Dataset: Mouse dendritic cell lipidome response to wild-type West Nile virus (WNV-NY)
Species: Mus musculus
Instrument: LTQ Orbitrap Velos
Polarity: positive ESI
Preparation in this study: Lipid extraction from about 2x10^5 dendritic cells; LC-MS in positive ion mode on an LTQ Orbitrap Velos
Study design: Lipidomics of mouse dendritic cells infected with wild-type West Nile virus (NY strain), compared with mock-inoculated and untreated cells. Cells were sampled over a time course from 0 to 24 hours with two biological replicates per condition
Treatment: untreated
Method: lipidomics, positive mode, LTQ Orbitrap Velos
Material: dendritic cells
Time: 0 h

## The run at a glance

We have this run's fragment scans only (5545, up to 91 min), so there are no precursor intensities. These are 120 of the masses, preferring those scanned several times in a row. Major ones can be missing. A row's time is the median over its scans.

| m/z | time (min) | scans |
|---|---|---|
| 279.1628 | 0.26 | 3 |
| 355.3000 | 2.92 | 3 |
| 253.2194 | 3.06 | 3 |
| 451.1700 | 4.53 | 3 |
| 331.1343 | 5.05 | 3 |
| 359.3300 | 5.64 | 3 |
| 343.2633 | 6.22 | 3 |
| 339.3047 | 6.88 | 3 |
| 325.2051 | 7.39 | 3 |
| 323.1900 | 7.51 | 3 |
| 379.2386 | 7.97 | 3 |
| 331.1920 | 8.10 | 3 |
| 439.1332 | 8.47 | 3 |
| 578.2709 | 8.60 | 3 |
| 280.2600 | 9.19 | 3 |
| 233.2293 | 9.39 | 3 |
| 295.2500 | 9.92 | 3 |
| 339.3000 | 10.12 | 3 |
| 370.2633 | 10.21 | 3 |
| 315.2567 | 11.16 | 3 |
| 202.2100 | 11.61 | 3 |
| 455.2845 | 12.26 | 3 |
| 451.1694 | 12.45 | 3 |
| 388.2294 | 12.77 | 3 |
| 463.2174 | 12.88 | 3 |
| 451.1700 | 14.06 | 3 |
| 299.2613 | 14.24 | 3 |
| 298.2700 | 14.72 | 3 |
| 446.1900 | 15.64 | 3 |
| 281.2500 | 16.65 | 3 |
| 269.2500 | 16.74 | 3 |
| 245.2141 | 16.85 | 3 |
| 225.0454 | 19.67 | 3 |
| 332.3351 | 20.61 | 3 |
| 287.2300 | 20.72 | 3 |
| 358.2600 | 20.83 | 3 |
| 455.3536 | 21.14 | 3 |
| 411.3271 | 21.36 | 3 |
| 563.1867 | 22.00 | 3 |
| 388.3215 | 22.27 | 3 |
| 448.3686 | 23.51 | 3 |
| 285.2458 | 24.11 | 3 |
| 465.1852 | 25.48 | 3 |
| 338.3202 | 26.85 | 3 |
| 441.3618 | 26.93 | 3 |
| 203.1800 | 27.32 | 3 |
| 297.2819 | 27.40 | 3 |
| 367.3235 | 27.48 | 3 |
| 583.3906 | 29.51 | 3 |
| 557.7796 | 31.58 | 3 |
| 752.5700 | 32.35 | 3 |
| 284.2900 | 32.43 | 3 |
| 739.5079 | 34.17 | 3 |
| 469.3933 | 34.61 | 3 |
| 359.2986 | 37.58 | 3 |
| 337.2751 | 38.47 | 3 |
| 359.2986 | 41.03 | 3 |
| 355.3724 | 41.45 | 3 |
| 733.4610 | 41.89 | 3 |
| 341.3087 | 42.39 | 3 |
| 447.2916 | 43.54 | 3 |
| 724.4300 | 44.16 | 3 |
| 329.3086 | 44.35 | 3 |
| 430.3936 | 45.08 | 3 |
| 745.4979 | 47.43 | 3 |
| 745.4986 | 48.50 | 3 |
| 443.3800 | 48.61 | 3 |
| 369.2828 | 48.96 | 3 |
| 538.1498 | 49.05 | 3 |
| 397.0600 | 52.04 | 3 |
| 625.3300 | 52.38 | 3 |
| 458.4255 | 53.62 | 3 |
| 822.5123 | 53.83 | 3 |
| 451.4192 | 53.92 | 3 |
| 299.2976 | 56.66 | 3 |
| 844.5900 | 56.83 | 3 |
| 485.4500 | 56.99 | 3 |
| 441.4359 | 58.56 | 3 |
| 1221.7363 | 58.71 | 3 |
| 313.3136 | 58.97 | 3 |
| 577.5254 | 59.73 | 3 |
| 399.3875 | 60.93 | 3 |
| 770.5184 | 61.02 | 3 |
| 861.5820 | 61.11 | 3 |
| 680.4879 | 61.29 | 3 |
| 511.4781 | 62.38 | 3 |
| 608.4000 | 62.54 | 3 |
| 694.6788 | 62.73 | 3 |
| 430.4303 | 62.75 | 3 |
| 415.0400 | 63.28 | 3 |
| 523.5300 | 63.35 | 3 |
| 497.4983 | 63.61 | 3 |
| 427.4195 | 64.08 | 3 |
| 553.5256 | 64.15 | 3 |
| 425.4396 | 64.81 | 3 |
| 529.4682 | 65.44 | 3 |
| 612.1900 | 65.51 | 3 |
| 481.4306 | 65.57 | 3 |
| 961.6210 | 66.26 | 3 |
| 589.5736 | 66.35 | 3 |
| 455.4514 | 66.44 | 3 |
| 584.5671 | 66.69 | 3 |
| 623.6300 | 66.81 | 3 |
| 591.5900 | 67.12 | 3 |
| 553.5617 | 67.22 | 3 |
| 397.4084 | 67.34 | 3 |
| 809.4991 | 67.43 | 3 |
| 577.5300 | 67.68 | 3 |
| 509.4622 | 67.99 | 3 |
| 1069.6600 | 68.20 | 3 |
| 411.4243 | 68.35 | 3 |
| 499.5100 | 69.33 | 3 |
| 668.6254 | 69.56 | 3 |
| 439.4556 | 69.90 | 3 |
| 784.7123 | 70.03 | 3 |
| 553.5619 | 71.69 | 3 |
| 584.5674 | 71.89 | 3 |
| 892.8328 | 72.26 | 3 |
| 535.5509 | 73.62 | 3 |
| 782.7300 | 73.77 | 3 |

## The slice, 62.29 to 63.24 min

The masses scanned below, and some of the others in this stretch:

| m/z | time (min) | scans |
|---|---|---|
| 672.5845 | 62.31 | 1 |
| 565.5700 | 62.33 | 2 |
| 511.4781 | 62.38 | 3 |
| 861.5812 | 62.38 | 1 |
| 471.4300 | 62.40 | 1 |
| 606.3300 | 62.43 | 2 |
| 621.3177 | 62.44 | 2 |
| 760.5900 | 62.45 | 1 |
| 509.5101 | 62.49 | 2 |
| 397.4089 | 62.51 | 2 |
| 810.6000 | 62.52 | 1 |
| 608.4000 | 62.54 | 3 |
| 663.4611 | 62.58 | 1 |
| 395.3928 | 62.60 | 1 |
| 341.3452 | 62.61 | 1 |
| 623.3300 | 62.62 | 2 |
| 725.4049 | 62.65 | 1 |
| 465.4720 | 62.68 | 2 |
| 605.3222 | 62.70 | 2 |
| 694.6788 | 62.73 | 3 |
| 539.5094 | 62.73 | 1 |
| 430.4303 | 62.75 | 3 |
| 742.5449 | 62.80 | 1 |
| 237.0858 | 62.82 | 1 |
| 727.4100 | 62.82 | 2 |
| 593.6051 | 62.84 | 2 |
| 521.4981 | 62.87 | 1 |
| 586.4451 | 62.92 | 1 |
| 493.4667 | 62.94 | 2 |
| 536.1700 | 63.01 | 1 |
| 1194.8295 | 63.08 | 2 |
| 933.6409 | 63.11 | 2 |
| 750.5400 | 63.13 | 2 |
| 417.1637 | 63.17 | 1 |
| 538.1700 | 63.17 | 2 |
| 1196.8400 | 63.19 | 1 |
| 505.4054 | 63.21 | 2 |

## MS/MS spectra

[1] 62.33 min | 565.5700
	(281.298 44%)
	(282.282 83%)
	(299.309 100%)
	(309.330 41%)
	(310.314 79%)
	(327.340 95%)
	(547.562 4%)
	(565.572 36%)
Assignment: Assigned product ions: 327.340 C20H43N2O+, 310.314 C20H40NO+, 299.309 C18H39N2O+, 282.282 C18H36NO+. Likely N-[2-(hexadecanoylamino)ethyl]octadecanamide, CCCCCCCCCCCCCCCCCC(=O)NCCNC(=O)CCCCCCCCCCCCCCC or a close isomer (C36H72N2O2, [M+H]+).

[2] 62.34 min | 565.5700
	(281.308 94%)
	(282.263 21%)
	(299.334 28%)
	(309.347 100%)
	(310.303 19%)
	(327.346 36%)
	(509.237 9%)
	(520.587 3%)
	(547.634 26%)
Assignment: Ion formula C36H73N2O2+; adduct and structure open. A better scan would help confirm this.

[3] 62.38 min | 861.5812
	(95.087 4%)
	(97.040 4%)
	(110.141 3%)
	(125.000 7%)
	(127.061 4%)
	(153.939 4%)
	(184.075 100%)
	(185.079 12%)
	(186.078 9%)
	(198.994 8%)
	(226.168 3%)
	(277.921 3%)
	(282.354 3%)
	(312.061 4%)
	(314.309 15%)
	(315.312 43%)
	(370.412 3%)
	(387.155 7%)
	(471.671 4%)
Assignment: A weak lead: PC 40:9;O, C48H78NO9P, [M+NH4]+. A better scan would help confirm this.

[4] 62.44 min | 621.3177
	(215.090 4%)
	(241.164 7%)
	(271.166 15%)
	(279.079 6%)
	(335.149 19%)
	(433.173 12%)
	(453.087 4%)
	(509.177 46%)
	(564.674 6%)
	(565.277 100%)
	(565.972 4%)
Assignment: Ion formula C33H51O7P2+; adduct and structure open. A better scan would help confirm this. Much of the strong signal is not assigned to this ion.

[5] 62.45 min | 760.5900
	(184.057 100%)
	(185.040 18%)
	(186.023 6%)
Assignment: Ion formula C42H83NO8P+; adduct and structure open. A better scan would help confirm this.

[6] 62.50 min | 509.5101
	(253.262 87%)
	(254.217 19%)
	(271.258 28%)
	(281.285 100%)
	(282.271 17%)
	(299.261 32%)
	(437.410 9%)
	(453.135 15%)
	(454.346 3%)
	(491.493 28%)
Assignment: Likely formula C32H64N2O2 ([M+H]+, ion C32H65N2O2+). Likely class: Fatty Acyls. A better scan would help confirm this.
Structure candidates for C32H64N2O2 [M+H]+, most likely first: N-[2-(tetradecanoylamino)ethyl]hexadecanamide, CCCCCCCCCCCCCCCC(=O)NCCNC(=O)CCCCCCCCCCCCC 0.45; other 0.55

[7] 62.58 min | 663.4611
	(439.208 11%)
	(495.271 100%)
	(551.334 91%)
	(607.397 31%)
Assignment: Fragment formulas: 551.334 C34H48O4P+, 495.271 C30H40O4P+. [M+H]+ of C42H63O4P, probably Tris(2,4-di-tert-butylphenyl)phosphate, CC(C)(C)c1ccc(OP(=O)(Oc2ccc(C(C)(C)C)cc2C(C)(C)C)Oc2ccc(C(C)(C)C)cc2C(C)(C)C)c(C(C)(C)C)c1. Likely class: Organic phosphoric acids and derivatives.
Structure candidates for C42H63O4P [M+H]+, most likely first: Tris(2,4-di-tert-butylphenyl)phosphate, CC(C)(C)c1ccc(OP(=O)(Oc2ccc(C(C)(C)C)cc2C(C)(C)C)Oc2ccc(C(C)(C)C)cc2C(C)(C)C)c(C(C)(C)C)c1 0.80; tris(3,5-ditert-butylphenyl) phosphate, CC(C)(C)c1cc(OP(=O)(Oc2cc(C(C)(C)C)cc(C(C)(C)C)c2)Oc2cc(C(C)(C)C)cc(C(C)(C)C)c2)cc(C(C)(C)C)c1 0.04; other 0.16

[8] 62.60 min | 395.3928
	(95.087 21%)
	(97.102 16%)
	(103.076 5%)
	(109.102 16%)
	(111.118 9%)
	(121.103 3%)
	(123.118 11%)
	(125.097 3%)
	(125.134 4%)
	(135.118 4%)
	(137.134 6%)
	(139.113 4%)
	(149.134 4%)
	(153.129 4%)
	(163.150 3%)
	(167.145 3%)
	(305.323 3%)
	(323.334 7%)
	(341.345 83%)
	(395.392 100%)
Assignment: Peaks explained: 341.345 C22H45O2+, 95.087 C7H11+. Ion formula probably C26H51O2+.

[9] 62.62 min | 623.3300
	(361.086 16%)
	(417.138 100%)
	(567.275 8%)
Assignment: Ion formula probably C33H53O7P2+. Another ion of the same compound would help confirm this. Much of the strong signal is not assigned to this ion.

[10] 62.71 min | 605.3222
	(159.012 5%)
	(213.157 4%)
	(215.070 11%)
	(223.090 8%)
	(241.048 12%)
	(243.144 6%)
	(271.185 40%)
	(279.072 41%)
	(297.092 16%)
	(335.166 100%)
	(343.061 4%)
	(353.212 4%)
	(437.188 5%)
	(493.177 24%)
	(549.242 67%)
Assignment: Ion formula C33H51O6P2+; adduct and structure open. A better scan would help confirm this.

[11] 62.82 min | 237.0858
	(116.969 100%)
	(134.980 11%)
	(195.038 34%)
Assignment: Reads as calcium adduct ion (CaC8H21O3S+). A better scan would help confirm this.

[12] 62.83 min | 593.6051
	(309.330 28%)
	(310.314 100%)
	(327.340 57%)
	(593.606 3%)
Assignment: Tentatively CCCCCCCCCCCCCCCCCC(=O)NCCNC(=O)CCCCCCCCCCCCCCCCC or a related isomer (C38H76N2O2, [M+H]+). A better scan would help confirm this.

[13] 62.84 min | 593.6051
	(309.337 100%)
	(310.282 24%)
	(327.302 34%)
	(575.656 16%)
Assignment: Ion formula C38H77N2O2+; adduct and structure open. A better scan would help confirm this.

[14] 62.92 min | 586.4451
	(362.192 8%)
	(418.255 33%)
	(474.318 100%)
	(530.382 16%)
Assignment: Peaks explained: 530.382 C32H53NO3P+, 474.318 C28H45NO3P+, 418.255 C24H37NO3P+, 362.192 C20H29NO3P+. Likely formula C36H60NO3P ([M+H]+, ion C36H61NO3P+). Likely class: Benzene and substituted derivatives.
Structure candidates for C36H60NO3P [M+H]+, most likely first: CCCCN(CCCC)P(=O)(Oc1ccc(C(C)(C)C)cc1C(C)(C)C)Oc1ccc(C(C)(C)C)cc1C(C)(C)C (in silico) 0.11; CC(C)(C)c1cc(C(C)(C)C)c(OP(N)(=O)Oc2c(C(C)(C)C)cc(C(C)(C)C)cc2C(C)(C)C)c(C(C)(C)C)c1 (in silico) 0.03; other 0.86

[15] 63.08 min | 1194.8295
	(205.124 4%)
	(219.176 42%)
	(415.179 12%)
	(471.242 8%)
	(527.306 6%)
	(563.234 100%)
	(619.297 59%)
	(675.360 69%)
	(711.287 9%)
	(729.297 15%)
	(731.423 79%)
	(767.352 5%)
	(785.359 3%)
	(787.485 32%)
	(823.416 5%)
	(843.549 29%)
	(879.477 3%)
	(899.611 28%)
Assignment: Ion formula probably C73H112NO12+.

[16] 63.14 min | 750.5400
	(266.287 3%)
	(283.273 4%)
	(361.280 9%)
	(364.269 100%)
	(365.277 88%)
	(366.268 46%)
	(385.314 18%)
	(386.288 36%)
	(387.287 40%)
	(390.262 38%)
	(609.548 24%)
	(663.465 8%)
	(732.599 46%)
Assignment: Peaks explained: 385.314 C26H41O2+, 366.268 C21H36NO4+. Ion formula probably C43H77NO7P+.

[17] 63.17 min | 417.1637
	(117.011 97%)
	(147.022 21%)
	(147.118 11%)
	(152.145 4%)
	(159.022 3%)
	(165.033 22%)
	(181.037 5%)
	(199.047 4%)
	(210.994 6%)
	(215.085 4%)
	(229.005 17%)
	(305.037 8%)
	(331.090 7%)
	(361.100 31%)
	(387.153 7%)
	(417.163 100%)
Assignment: Tentatively CC(C)(C)c1ccc(OP2OCC3(COP(O)OC3)CO2)c(C(C)(C)C)c1 or a related isomer (C19H30O6P2, [M+H]+).
Structure candidates for C19H30O6P2 [M+H]+, most likely first: CC(C)(C)c1ccc(OP2OCC3(COP(O)OC3)CO2)c(C(C)(C)C)c1 0.35; CC(C)(C)c1cccc(C(C)(C)C)c1OP1OCC2(COP(O)OC2)CO1 (in silico) 0.03; other 0.62

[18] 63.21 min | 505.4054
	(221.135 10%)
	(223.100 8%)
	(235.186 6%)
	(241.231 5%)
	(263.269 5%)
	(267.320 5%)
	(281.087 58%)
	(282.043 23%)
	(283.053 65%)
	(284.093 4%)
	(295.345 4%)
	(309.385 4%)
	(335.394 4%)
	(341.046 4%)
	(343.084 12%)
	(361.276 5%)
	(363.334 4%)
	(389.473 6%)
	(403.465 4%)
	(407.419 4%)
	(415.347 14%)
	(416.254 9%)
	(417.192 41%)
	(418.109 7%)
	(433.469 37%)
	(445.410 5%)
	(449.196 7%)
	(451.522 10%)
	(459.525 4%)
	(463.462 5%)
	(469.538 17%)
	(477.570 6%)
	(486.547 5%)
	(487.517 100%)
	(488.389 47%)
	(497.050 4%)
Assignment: Likely siloxane background ion. A better scan would help confirm this.

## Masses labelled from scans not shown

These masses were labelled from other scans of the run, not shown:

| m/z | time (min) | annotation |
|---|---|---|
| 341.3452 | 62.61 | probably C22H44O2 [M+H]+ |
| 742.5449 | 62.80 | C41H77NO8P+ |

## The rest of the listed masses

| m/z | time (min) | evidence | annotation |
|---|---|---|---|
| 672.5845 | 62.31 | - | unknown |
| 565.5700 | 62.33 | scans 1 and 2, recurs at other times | likely N-[2-(hexadecanoylamino)ethyl]octadecanamide or an isomer, C36H72N2O2 [M+H]+, usually a lab contaminant (perhaps background, or a peak's tail) |
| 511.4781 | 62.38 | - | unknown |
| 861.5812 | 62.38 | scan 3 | tentatively PC 40:9;O, C48H78NO9P [M+NH4]+ |
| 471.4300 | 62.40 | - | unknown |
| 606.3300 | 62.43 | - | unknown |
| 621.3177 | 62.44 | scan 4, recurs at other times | probably C33H51O7P2+ (the spectrum may be mixed) (perhaps background, or a peak's tail) |
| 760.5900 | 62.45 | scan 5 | probably C42H83NO8P+ |
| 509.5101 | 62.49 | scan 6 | probably C32H64N2O2 [M+H]+ |
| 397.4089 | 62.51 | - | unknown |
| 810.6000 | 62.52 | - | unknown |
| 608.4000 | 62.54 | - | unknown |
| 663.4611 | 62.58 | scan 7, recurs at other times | likely Tris(2,4-di-tert-butylphenyl)phosphate, C42H63O4P [M+H]+, usually a lab contaminant (perhaps background, or a peak's tail) |
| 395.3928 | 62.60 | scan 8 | tentatively C26H51O2+ |
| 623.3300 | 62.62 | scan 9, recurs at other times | tentatively C33H53O7P2+ (the spectrum may be mixed) (perhaps background, or a peak's tail) |
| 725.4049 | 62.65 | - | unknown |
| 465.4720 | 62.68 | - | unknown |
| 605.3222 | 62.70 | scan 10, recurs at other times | probably C33H51O6P2+ (perhaps background, or a peak's tail) |
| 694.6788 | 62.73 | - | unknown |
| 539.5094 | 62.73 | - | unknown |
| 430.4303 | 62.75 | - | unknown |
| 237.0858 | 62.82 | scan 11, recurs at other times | probably a calcium adduct ion (perhaps background, or a peak's tail) |
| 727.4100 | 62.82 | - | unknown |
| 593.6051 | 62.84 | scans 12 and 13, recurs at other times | tentatively CCCCCCCCCCCCCCCCCC(=O)NCCNC(=O)CCCCCCCCCCCCCCCCC or an isomer, C38H76N2O2 [M+H]+, usually a lab contaminant (perhaps background, or a peak's tail) |
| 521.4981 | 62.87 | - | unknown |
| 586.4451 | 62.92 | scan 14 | probably C36H60NO3P [M+H]+ |
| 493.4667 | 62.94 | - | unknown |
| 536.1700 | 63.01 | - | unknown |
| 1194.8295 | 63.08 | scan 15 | tentatively C73H112NO12+ |
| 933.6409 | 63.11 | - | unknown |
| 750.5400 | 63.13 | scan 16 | tentatively C43H77NO7P+ |
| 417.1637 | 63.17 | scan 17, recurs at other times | tentatively CC(C)(C)c1ccc(OP2OCC3(COP(O)OC3)CO2)c(C(C)(C)C)c1 or an isomer, C19H30O6P2 [M+H]+, usually a lab contaminant (perhaps background, or a peak's tail) |
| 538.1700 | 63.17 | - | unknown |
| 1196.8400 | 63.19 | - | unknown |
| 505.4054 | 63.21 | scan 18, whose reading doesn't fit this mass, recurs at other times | unknown (perhaps background, or a peak's tail) |